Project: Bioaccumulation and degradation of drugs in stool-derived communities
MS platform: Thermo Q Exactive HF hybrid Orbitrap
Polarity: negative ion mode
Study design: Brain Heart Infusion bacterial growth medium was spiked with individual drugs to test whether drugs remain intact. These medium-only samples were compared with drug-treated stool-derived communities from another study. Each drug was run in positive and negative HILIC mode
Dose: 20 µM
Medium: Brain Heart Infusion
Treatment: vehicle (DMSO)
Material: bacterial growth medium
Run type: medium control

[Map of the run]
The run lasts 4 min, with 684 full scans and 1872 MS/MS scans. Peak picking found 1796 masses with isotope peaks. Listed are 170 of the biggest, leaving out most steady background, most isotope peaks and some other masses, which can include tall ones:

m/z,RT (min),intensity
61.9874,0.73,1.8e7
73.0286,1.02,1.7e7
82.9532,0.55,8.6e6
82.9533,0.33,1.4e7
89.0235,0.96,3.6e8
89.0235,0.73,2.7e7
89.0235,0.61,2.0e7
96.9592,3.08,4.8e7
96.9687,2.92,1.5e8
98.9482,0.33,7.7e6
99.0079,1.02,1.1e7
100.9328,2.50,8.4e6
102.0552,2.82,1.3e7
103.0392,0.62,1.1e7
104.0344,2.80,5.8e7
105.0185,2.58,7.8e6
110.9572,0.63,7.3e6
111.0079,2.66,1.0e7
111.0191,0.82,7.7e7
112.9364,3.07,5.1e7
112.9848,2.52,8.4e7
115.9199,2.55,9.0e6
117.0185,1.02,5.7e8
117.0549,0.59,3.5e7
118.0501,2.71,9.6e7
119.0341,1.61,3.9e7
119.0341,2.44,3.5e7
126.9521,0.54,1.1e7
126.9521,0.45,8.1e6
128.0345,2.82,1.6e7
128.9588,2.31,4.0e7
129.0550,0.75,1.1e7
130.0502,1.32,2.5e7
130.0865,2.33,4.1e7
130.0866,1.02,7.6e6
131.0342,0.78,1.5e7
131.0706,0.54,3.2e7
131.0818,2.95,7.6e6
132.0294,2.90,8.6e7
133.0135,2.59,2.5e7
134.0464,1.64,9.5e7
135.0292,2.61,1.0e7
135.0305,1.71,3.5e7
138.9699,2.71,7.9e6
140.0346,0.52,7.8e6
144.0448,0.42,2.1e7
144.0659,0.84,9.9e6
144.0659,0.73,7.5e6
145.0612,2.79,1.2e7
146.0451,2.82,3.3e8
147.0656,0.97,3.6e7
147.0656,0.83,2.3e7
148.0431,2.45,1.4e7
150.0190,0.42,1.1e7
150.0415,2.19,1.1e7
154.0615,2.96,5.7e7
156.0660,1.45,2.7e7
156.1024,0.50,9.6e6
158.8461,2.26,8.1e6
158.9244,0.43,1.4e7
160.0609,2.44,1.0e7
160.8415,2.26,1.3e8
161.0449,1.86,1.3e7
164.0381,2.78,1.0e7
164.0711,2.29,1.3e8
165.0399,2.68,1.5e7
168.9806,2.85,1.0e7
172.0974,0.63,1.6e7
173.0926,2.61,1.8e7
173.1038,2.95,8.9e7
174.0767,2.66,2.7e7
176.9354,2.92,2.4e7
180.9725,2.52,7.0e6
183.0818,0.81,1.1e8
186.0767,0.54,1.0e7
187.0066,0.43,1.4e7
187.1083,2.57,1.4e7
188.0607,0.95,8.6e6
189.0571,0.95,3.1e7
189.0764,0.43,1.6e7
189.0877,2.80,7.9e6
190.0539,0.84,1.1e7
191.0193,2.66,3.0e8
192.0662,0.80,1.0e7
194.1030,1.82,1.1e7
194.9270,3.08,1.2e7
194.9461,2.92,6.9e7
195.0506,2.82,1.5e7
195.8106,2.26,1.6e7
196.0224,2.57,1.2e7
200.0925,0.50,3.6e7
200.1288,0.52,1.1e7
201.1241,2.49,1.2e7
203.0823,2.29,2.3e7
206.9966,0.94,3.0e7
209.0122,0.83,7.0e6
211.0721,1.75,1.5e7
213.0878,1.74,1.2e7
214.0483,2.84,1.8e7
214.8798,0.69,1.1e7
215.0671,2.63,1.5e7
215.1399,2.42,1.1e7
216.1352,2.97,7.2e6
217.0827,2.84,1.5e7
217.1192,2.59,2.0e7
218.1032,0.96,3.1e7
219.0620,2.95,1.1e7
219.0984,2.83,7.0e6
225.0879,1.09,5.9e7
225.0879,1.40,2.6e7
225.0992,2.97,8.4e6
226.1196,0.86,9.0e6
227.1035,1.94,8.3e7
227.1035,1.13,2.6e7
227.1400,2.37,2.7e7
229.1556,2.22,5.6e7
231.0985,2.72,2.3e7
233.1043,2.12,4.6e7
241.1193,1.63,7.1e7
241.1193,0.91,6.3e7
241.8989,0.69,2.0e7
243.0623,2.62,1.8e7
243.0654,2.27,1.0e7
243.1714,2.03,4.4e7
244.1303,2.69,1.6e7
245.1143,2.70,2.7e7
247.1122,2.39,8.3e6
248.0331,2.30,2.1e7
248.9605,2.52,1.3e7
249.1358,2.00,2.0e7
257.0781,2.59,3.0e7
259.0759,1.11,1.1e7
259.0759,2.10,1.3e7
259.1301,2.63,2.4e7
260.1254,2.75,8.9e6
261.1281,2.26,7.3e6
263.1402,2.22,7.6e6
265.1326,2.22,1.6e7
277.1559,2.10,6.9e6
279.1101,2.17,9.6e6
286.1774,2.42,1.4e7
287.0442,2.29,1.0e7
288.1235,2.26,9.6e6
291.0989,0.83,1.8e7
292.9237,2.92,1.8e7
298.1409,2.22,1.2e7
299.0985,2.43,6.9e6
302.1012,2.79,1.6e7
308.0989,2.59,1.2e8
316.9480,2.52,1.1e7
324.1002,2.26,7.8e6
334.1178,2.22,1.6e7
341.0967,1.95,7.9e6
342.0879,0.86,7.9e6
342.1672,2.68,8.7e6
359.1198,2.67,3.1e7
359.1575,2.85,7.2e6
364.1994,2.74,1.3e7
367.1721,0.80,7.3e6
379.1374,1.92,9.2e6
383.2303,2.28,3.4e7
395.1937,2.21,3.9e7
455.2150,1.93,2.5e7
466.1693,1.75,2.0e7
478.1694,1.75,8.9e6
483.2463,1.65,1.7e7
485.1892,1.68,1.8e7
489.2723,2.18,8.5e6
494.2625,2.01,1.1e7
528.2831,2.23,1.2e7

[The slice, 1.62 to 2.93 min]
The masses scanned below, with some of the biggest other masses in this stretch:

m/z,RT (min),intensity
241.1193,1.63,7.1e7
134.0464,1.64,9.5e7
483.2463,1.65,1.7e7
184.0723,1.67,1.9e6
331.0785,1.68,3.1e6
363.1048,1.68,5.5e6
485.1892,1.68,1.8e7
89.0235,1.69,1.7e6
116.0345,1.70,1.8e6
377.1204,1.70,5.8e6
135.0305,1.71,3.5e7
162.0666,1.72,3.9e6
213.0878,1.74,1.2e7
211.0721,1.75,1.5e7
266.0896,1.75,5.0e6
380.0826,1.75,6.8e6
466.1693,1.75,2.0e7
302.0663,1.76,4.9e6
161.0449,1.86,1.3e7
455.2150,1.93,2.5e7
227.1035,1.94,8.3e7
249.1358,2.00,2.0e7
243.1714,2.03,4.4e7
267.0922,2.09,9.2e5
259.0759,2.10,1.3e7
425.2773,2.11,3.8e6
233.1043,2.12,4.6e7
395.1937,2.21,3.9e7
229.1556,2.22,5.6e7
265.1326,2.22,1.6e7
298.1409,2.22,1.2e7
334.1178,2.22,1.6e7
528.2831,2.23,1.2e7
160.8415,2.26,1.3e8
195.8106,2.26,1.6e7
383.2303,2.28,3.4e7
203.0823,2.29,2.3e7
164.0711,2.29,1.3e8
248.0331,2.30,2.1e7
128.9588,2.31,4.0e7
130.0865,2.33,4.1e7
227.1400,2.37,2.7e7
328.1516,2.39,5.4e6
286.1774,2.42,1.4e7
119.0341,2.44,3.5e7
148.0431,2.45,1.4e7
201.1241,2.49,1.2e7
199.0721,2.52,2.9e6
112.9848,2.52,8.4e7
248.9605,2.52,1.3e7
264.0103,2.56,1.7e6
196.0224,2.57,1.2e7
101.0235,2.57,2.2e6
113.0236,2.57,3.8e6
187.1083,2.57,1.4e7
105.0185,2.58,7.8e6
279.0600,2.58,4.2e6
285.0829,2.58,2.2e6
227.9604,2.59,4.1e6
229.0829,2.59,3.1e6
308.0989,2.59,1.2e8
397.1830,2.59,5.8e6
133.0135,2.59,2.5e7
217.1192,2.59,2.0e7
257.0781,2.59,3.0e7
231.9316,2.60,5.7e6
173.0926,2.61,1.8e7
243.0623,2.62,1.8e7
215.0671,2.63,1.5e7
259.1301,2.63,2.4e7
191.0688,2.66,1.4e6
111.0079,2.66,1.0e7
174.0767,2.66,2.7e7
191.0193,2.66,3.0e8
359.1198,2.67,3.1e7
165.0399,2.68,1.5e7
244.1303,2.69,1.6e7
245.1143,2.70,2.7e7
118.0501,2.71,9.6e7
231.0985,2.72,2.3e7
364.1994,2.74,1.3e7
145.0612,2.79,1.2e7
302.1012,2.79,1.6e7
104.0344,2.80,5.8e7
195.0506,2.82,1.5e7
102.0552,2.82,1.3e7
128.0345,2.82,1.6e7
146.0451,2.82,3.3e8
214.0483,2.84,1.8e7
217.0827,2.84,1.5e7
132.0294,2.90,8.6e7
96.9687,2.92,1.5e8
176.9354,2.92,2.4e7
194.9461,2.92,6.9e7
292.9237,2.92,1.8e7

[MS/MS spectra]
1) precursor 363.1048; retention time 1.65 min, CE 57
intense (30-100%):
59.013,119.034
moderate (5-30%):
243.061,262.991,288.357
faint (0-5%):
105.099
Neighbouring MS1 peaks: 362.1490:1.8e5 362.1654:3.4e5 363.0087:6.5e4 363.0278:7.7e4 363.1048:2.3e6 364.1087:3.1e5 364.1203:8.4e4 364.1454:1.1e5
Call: Ranked ion formulas (unconfirmed): C13H19N2O10-, score 0.40.

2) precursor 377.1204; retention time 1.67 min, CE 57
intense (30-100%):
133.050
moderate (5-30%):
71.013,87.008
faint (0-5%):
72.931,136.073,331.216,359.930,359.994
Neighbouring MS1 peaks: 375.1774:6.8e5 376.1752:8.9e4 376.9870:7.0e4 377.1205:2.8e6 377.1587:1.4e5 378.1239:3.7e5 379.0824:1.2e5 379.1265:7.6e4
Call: Ranked ion formulas (unconfirmed): C14H21N2O10-, score 0.32; C19H21O8-, score 0.16; C23H18FO4-, score 0.12.

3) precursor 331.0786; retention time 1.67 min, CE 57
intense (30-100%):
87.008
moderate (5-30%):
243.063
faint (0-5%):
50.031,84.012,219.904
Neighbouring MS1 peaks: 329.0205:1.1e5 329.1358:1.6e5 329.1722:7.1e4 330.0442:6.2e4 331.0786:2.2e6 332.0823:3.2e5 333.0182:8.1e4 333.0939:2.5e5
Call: Ranked ion formulas (unconfirmed): C10H20O10P-, score 0.39.

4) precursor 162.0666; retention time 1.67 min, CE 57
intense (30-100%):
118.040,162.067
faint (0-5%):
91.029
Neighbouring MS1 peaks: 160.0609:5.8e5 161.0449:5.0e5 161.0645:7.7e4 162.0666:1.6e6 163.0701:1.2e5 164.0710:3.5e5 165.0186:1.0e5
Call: Tentative composition C8H8N3O-.
Peak formulas, by exact mass:
162.067: C8H8N3O- (precursor)
118.040: C6H4N3- (loss of C2H4O)

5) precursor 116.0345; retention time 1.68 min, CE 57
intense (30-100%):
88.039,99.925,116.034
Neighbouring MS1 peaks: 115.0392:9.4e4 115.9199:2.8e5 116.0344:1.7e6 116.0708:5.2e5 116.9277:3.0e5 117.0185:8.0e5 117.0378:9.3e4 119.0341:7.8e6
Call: The ion is C4H6NO3-.

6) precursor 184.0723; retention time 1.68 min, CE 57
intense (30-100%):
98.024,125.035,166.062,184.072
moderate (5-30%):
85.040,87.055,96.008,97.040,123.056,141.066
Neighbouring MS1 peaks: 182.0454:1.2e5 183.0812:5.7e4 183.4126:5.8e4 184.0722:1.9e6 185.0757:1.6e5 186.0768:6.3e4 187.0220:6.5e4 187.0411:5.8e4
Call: [M-H]- of C7H11N3O3; a weak lead is 2-(5-methyl-3,6-dioxopiperazin-2-yl)acetamide, CC1NC(=O)C(CC(N)=O)NC1=O or something close to it. Likely class: Carboxylic acids and derivatives.
Peak formulas, by exact mass:
184.072: C7H10N3O3- (precursor)
166.062: C7H8N3O2- (loss of H2O)
141.066: C6H9N2O2- (loss of HNCO)
125.035: C5H5N2O2- (loss of C2H5NO)
123.056: C6H7N2O- (loss of CH3NO2)
98.024: C4H4NO2- (loss of C3H6N2O)
97.040: C4H5N2O- (loss of C3H5NO2)
96.008: C4H2NO2- (loss of C3H8N2O)
87.055: C3H7N2O- (loss of C4H3NO2)
85.040: C3H5N2O- (loss of C4H5NO2)

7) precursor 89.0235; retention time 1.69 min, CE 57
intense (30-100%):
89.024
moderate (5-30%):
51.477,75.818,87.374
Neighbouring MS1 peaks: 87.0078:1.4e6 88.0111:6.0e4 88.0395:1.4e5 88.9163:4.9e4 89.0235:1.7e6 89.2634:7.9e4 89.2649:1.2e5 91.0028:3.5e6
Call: The ion is C3H5O3-. A better scan would help confirm this.

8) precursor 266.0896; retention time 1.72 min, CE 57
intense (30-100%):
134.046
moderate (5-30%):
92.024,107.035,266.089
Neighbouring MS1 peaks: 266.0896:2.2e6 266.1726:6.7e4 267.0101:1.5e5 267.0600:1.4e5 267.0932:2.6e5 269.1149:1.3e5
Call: [M-H]- of C10H13N5O4, probably Adenosine, Nc1ncnc2c1ncn2C1OC(CO)C(O)C1O.
Possible structures for C10H13N5O4 [M-H]- (probability):
Adenosine, Nc1ncnc2c1ncn2C1OC(CO)C(O)C1O (0.78)
none of these (0.22)
Peak formulas, by exact mass:
266.089: C10H12N5O4- (precursor)
134.046: C5H4N5- deprotonated adenine
92.024: C4H2N3-

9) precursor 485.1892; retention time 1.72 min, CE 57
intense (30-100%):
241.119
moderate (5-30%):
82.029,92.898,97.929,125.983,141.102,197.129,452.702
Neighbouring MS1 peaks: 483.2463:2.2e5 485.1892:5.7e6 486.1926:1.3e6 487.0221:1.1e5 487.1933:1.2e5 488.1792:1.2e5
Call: Ranked ion formulas (unconfirmed): C20H29N4O10-, score 0.11.

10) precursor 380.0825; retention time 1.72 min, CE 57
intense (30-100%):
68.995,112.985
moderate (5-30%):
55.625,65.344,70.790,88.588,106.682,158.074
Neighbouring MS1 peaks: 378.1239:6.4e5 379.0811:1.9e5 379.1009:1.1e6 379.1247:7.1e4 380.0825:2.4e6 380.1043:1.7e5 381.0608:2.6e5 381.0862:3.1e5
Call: Elutes with scan 8, and together they fit one molecule, C10H13N5O4, as [M-H]- there and [M+CF3COO]- here. [M+CF3COO]- of C10H13N5O4, probably Adenosine, Nc1ncnc2c1ncn2C1OC(CO)C(O)C1O. Another ion of the same compound would help confirm this.
Peak formulas, by exact mass:
112.985: C2F3O2-
68.995: CF3-

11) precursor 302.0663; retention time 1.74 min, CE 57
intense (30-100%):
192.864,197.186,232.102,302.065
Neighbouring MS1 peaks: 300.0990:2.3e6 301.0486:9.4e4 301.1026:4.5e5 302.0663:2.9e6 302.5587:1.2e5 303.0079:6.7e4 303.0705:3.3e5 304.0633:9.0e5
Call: Appears at about the same time as scan 8, and the two masses fit one molecule, C10H13N5O4, as [M-H]- there and [M+Cl]- here. The ion is then C10H13ClN5O4-.

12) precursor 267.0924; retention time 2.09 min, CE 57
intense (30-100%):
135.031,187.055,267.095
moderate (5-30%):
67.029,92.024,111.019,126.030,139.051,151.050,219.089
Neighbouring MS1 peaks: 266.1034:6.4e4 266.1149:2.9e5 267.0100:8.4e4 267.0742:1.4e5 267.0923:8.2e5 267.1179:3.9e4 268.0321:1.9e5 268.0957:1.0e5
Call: Tentative composition C11H15N4O2S-.
Possible structures for C11H16N4O2S [M-H]- (probability):
CSCCC1NC(=O)C(Cc2cnc[nH]2)NC1=O (in silico) (0.14)
none of these (0.86)
Peak formulas, by exact mass:
219.089: C10H11N4O2- (loss of CH4S)
187.055: C7H11N2O2S- (loss of C4H4N2)
151.050: C7H7N2O2-
139.051: C6H7N2O2-
135.031: C5H3N4O-
126.030: C4H4N3O2-
111.019: C4H3N2O2-
92.024: C4H2N3-
67.029: C3H3N2-

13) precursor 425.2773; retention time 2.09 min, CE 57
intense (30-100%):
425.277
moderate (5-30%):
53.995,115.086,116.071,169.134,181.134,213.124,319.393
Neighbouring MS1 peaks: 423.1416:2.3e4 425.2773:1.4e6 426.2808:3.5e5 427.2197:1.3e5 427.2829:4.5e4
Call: Likely formula C21H38N4O5 ([M-H]-, ion C21H37N4O5-). Likely class: Polypeptides.
Possible structures for C21H38N4O5 [M-H]- (probability):
CC(C)CC(NC(=O)C(N)C(C)C)C(=O)N1CCCC1C(=O)NC(C(=O)O)C(C)C (0.10)
CCC(C)C(NC(=O)C(N)C(C)C)C(=O)N1CCCC1C(=O)NC(C(=O)O)C(C)C (in silico) (0.09)
none of these (0.81)
Peak formulas, by exact mass:
425.277: C21H37N4O5- (precursor)
213.124: C10H17N2O3-
181.134: C10H17N2O-
169.134: C9H17N2O-
116.071: C5H10NO2-
115.086: C5H11N2O-

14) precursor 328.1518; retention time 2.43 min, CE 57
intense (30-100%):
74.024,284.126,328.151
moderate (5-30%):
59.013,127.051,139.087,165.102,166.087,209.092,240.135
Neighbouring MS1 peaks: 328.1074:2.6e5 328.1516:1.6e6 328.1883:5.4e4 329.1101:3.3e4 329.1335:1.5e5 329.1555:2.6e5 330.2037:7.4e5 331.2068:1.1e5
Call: Likely formula C14H23N3O6 ([M-H]-, ion C14H22N3O6-). Likely class: Polypeptides.
Possible structures for C14H23N3O6 [M-H]- (probability):
CC(C)C(NC(=O)C1CCC(=O)N1)C(=O)NC(C(=O)O)C(C)O (in silico) (0.16)
none of these (0.84)
Peak formulas, by exact mass:
328.151: C14H22N3O6- (precursor)
284.126: C12H18N3O5- (loss of C2H4O)
209.092: C10H13N2O3-
166.087: C9H12NO2-
165.102: C9H13N2O-
139.087: C7H11N2O-
127.051: C5H7N2O2-
74.024: C2H4NO2-
59.013: C2H3O2-

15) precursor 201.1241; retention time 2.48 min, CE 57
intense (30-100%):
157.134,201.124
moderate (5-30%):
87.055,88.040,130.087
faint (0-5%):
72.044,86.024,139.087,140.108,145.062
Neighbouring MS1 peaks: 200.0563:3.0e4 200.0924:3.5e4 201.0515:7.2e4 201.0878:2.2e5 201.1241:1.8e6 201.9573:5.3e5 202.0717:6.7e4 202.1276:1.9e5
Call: The ion is C9H17N2O3-.
Peak formulas, by exact mass:
201.124: C9H17N2O3- (precursor)
157.134: C8H17N2O- (loss of CO2)
145.062: C5H9N2O3- (loss of C4H8)
140.108: C8H14NO- (loss of CH3NO2)
139.087: C7H11N2O- (loss of C2H6O2)
130.087: C6H12NO2- (loss of C3H5NO)
88.040: C3H6NO2-
87.055: C3H7N2O-
86.024: C3H4NO2-
72.044: C3H6NO-

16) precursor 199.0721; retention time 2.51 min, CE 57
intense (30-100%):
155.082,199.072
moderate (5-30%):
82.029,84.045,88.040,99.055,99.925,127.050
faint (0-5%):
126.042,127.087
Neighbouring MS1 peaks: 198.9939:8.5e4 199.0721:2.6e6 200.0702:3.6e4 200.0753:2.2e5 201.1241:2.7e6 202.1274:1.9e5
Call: The ion is C8H11N2O4-. Likely class: Carboxylic acids and derivatives.
Peak formulas, by exact mass:
199.072: C8H11N2O4- (precursor)
155.082: C7H11N2O2- (loss of CO2)
127.087: C6H11N2O- (loss of C2O3)
127.050: C5H7N2O2- (loss of C3H4O2)
99.055: C4H7N2O-
88.040: C3H6NO2-
84.045: C4H6NO-
82.029: C4H4NO-

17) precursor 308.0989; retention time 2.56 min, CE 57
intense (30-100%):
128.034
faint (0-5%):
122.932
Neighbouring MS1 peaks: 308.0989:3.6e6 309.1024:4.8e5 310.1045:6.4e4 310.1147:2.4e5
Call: Tentative composition C11H18NO9-.
Possible structures for C11H19NO9 [M-H]- (probability):
NC(CCC(=O)OC1OC(CO)C(O)C(O)C1O)C(=O)O (0.43)
none of these (0.57)
Peak formulas, by exact mass:
128.034: C5H6NO3-

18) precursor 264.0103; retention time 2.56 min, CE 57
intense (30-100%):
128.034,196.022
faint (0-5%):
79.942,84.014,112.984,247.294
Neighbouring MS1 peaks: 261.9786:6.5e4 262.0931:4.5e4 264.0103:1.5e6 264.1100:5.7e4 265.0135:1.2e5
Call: Ranked ion formulas (unconfirmed): C8H11NO5PS-, score 0.16.

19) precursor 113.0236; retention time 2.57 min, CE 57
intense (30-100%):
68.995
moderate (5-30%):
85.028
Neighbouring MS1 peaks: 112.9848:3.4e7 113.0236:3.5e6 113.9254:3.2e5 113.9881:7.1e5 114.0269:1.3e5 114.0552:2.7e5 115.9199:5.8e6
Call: The ion is C5H5O3-. Possibly formed in the source. Some main peaks are unassigned, so the spectrum may be mixed. The spectrum may be mixed.

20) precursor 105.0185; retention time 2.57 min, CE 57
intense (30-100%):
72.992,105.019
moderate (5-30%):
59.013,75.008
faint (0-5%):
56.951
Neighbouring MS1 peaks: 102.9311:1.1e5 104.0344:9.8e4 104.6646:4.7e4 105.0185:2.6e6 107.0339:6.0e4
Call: Tentative composition C3H5O4-.
Peak formulas, by exact mass:
105.019: C3H5O4- (precursor)
75.008: C2H3O3- (loss of CH2O)
72.992: C2HO3- (loss of CH4O)
59.013: C2H3O2- (loss of CH2O2)

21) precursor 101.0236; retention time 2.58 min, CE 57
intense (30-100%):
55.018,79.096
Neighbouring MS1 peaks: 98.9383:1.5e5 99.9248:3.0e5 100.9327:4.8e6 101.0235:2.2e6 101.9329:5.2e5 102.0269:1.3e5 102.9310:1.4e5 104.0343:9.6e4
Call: The ion is C4H5O3-. A better scan would help confirm this. The spectrum may be mixed.
Peak formulas, by exact mass:
55.018: C3H3O- (loss of CH2O2)

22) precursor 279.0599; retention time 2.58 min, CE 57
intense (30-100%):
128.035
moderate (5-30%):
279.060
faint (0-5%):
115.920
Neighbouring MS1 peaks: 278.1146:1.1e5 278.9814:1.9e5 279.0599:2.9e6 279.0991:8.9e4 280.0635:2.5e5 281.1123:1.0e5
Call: [M+Na-2H]- of C10H14N2O6; a weak lead is PyroGlu-Glu, O=C(O)CCC(NC(=O)C1CCC(=O)N1)C(=O)O or something close to it. Likely class: Carboxylic acids and derivatives. Another ion of the same compound would help confirm this.
Peak formulas, by exact mass:
279.060: C10H12N2NaO6- (precursor)
128.035: C5H6NO3-

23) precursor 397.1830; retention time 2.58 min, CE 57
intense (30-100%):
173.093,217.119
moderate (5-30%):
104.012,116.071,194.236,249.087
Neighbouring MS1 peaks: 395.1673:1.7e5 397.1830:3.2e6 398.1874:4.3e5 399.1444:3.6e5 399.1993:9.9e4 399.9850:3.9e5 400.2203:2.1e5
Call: Precursor loses C6H12O6 to 217.119. Ranked ion formulas (unconfirmed): C15H29N2O10-, score 0.45.

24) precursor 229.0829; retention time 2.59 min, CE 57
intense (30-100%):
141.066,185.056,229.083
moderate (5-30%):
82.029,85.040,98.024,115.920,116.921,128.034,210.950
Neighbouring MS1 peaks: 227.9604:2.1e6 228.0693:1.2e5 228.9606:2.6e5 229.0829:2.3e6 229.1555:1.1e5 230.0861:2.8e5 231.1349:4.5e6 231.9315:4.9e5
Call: Likely CC(O)C(NC(=O)C1CCC(=O)N1)C(=O)O or a close isomer (C9H14N2O5, [M-H]-). Likely class: Carboxylic acids and derivatives.
Peak formulas, by exact mass:
229.083: C9H13N2O5- (precursor)
185.056: C7H9N2O4- (loss of C2H4O)
141.066: C6H9N2O2- (loss of C3H4O3)
128.034: C5H6NO3-
98.024: C4H4NO2-
85.040: C3H5N2O-
82.029: C4H4NO-

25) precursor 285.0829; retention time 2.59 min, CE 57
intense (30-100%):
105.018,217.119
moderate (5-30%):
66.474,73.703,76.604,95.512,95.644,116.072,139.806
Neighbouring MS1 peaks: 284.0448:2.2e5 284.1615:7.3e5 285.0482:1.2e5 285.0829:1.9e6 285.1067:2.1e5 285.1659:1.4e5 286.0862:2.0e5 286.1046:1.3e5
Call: Tentative composition C9H17O10-. Some main peaks are unassigned, so the spectrum may be mixed.

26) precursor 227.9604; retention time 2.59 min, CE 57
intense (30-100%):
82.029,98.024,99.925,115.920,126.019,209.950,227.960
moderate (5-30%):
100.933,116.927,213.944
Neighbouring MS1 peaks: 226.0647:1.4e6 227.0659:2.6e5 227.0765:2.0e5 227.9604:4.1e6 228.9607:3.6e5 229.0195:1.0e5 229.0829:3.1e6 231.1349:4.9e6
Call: Reads as inorganic or metal-containing ion.

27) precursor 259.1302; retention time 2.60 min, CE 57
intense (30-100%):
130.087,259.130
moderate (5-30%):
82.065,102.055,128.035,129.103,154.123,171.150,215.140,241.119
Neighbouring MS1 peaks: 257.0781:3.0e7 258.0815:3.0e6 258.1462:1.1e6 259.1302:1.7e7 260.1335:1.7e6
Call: [M-H]- of C11H20N2O5; a weak lead is Leu-Glu, CC(C)CC(N)C(=O)NC(CCC(=O)O)C(=O)O or something close to it. Likely class: Carboxylic acids and derivatives.
Possible structures for C11H20N2O5 [M-H]- (probability):
Leu-Glu, CC(C)CC(N)C(=O)NC(CCC(=O)O)C(=O)O (0.10)
Isoleucylglutamate, CCC(C)C(N)C(=O)NC(CCC(=O)O)C(=O)O (0.07)
none of these (0.83)
Peak formulas, by exact mass:
259.130: C11H19N2O5- (precursor)
241.119: C11H17N2O4- (loss of H2O)
215.140: C10H19N2O3- (loss of CO2)
171.150: C9H19N2O- (loss of C2O4)
154.123: C9H16NO-
130.087: C6H12NO2-
129.103: C6H13N2O-
128.035: C5H6NO3-
102.055: C4H8NO2-
82.065: C5H8N-

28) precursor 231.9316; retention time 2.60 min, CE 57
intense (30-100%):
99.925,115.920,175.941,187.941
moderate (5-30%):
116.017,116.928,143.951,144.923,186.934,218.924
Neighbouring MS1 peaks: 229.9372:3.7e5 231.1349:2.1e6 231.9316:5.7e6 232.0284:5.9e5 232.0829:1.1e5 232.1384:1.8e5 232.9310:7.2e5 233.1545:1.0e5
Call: Reads as inorganic or metal-containing ion.

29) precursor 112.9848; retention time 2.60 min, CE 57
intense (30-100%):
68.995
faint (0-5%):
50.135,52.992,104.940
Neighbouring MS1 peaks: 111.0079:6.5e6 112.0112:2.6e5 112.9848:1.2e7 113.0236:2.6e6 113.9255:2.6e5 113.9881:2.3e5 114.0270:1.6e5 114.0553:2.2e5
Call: [M-H]- of C2HF3O2, probably Trifluoroacetic acid, O=C(O)C(F)(F)F.
Possible structures for C2HF3O2 [M-H]- (probability):
Trifluoroacetic acid, O=C(O)C(F)(F)F (0.77)
none of these (0.23)
Peak formulas, by exact mass:
68.995: CF3- (loss of CO2)

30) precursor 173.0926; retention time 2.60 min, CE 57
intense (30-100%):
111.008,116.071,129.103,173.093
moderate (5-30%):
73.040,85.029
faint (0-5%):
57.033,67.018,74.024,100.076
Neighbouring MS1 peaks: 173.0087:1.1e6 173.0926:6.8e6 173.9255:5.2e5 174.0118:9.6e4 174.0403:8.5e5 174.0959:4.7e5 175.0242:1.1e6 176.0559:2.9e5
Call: C7H14N2O3, [M-H]-: Gly-Val or an isomer (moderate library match). CC(C)C(N=C(O)CN)C(=O)O.
Peak formulas, by exact mass:
173.093: C7H13N2O3- (precursor)
129.103: C6H13N2O- (loss of CO2)
116.071: C5H10NO2- (loss of C2H3NO)
100.076: C5H10NO- (loss of C2H3NO2)
73.040: C2H5N2O-

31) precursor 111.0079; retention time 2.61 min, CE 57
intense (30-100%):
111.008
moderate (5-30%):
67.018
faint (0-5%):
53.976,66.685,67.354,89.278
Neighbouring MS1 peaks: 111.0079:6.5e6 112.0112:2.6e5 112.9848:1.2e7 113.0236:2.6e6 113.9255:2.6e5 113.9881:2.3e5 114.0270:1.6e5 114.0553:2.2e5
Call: Likely formula C5H4O3 ([M-H]-, ion C5H3O3-). A better scan would help confirm this.
Possible structures for C5H4O3 [M-H]- (probability):
Citraconic anhydride, CC1=CC(=O)OC1=O (0.08)
2-Furoic acid, O=C(O)c1ccco1 (0.05)
4-hydroxy-5-methylidenefuran-2-one, C=C1OC(=O)C=C1O (0.04)
3-Furoic acid, O=C(O)c1ccoc1 (0.03)
none of these (0.80)
Peak formulas, by exact mass:
111.008: C5H3O3- (precursor)
67.018: C4H3O- (loss of CO2)

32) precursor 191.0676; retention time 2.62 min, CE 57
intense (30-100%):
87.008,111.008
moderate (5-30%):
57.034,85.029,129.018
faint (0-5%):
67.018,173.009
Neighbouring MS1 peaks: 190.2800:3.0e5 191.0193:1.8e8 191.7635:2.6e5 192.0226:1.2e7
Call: Tentative composition C6H11N2O5-. The spectrum may be mixed.
Peak formulas, by exact mass:
129.018: C5H5O4- (loss of CH6N2O)
111.008: C5H3O3-
87.008: C3H3O3-
85.029: C4H5O2-
57.034: C3H5O-

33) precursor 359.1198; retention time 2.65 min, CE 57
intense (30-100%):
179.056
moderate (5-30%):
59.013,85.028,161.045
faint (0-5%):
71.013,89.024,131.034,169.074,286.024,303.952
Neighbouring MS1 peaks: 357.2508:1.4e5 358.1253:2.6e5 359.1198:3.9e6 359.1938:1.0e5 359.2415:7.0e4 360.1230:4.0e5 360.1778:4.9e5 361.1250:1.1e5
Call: The ion is C12H23O12-. Likely class: Organooxygen compounds.
Peak formulas, by exact mass:
179.056: C6H11O6-
161.045: C6H9O5-
89.024: C3H5O3-
85.028: C4H5O2-
71.013: C3H3O2-
59.013: C2H3O2-

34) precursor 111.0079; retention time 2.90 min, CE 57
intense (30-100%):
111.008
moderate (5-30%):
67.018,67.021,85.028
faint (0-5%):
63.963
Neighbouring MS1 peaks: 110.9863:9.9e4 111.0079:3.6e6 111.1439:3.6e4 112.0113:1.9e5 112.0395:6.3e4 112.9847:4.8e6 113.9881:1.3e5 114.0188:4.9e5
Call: Likely formula C5H4O3 ([M-H]-, ion C5H3O3-).
Possible structures for C5H4O3 [M-H]- (probability):
3-Furoic acid, O=C(O)c1ccoc1 (0.41)
none of these (0.59)
Peak formulas, by exact mass:
111.008: C5H3O3- (precursor)
67.018: C4H3O- (loss of CO2)

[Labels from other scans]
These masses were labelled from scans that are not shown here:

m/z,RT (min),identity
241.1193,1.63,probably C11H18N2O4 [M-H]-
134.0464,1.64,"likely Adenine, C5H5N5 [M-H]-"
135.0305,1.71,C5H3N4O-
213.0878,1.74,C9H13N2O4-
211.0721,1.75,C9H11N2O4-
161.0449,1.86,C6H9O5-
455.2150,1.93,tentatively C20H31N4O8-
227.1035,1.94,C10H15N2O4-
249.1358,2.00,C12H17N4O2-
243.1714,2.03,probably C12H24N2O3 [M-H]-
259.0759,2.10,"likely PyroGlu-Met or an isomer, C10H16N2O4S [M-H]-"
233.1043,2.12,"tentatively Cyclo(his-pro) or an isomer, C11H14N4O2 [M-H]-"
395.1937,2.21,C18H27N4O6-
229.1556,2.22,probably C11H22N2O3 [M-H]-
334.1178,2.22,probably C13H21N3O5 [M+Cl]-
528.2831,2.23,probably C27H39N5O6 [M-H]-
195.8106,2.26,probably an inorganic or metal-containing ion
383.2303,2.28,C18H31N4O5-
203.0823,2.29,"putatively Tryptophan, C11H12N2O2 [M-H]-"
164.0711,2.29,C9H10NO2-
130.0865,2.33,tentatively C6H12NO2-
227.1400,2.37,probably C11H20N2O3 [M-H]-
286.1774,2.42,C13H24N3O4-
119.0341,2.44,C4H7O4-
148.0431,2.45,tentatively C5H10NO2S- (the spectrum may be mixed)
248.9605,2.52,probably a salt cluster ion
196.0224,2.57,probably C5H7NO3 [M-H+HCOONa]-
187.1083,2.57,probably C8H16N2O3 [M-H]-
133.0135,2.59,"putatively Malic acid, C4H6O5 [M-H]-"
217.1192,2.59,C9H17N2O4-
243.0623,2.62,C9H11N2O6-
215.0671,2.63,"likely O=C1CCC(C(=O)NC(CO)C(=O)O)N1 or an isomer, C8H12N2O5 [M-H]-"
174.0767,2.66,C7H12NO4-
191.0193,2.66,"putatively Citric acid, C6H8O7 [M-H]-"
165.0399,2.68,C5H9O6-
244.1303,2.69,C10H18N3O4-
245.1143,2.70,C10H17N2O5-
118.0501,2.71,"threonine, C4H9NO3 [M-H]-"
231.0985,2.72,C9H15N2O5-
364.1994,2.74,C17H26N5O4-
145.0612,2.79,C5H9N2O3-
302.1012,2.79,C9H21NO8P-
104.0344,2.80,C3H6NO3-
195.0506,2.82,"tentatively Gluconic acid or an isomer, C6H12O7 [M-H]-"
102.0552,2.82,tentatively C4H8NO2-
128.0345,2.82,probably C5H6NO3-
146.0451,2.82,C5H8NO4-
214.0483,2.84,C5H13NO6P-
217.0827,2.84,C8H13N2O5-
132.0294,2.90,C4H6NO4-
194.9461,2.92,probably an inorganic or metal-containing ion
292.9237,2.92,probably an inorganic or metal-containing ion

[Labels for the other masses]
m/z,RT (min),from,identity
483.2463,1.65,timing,probably [2M-H]- of the molecule that gives 241.1193 (C11H18N2O4)
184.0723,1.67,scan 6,"tentatively 2-(5-methyl-3,6-dioxopiperazin-2-yl)acetamide or an isomer, C7H11N3O3 [M-H]-"
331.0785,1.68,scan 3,unknown
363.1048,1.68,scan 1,unknown
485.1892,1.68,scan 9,unknown
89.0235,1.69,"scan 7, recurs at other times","probably C3H5O3- (perhaps background, or a peak's tail)"
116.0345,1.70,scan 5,probably C4H6NO3-
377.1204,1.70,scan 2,unknown
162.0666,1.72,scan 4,tentatively C8H8N3O-
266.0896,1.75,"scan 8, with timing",probably [M-H]- of the molecule that gives 380.0826 (likely Adenosine)
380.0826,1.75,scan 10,"likely Adenosine, C10H13N5O4 [M+CF3COO]-"
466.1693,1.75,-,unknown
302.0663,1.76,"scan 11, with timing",probably [M+Cl]- of the molecule that gives 380.0826 (likely Adenosine)
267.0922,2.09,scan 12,tentatively C11H15N4O2S-
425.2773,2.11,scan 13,probably C21H38N4O5 [M-H]-
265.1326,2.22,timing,probably [M+Cl]- of the molecule that gives 229.1556 (C11H22N2O3)
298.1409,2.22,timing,probably [M-H]- of the molecule that gives 334.1178 (C13H21N3O5)
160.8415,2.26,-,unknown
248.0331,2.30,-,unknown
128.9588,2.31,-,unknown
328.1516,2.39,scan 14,probably C14H23N3O6 [M-H]-
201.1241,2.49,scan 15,C9H17N2O3-
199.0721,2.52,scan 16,C8H11N2O4-
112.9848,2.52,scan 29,"likely Trifluoroacetic acid, C2HF3O2 [M-H]-, usually a lab contaminant"
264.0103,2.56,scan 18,unknown
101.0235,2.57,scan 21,probably C4H5O3- (the spectrum may be mixed)
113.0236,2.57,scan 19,probably C5H5O3- (the spectrum may be mixed)
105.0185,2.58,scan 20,tentatively C3H5O4-
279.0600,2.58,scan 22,"tentatively PyroGlu-Glu or an isomer, C10H14N2O6 [M+Na-2H]-"
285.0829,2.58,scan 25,tentatively C9H17O10- (the spectrum may be mixed)
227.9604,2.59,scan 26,probably an inorganic or metal-containing ion
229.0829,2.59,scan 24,"likely CC(O)C(NC(=O)C1CCC(=O)N1)C(=O)O or an isomer, C9H14N2O5 [M-H]-"
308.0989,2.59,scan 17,tentatively C11H18NO9-
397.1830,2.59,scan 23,unknown
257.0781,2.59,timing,probably [M-H]- of the molecule that gives 279.0600 (tentatively PyroGlu-Glu or an isomer)
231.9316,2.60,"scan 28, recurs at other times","probably an inorganic or metal-containing ion (perhaps background, or a peak's tail)"
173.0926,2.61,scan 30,"tentatively Gly-Val or an isomer, C7H14N2O3 [M-H]-"
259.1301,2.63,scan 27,"tentatively Leu-Glu or an isomer, C11H20N2O5 [M-H]-"
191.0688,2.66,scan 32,tentatively C6H11N2O5- (the spectrum may be mixed)
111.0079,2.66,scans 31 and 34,probably C5H4O3 [M-H]-
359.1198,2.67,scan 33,C12H23O12-
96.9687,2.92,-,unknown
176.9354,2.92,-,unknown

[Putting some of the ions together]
- At 1.63 min, 2 masses probably come from one molecule, C11H18N2O4: 241.1193 [M-H]- and 483.2463 [2M-H]-.
- At 1.75 min, 3 masses probably come from one molecule, likely Adenosine (C10H13N5O4): 380.0826 [M+CF3COO]-, 266.0896 [M-H]- and 302.0663 [M+Cl]-.
- At 2.22 min, 2 masses probably come from one molecule, C11H22N2O3: 229.1556 [M-H]- and 265.1326 [M+Cl]-.
- At 2.22 min, 2 masses probably come from one molecule, C13H21N3O5: 334.1178 [M+Cl]- and 298.1409 [M-H]-.
- At 2.58 min, 2 masses probably come from one molecule, tentatively PyroGlu-Glu or an isomer (C10H14N2O6): 279.0600 [M+Na-2H]- and 257.0781 [M-H]-.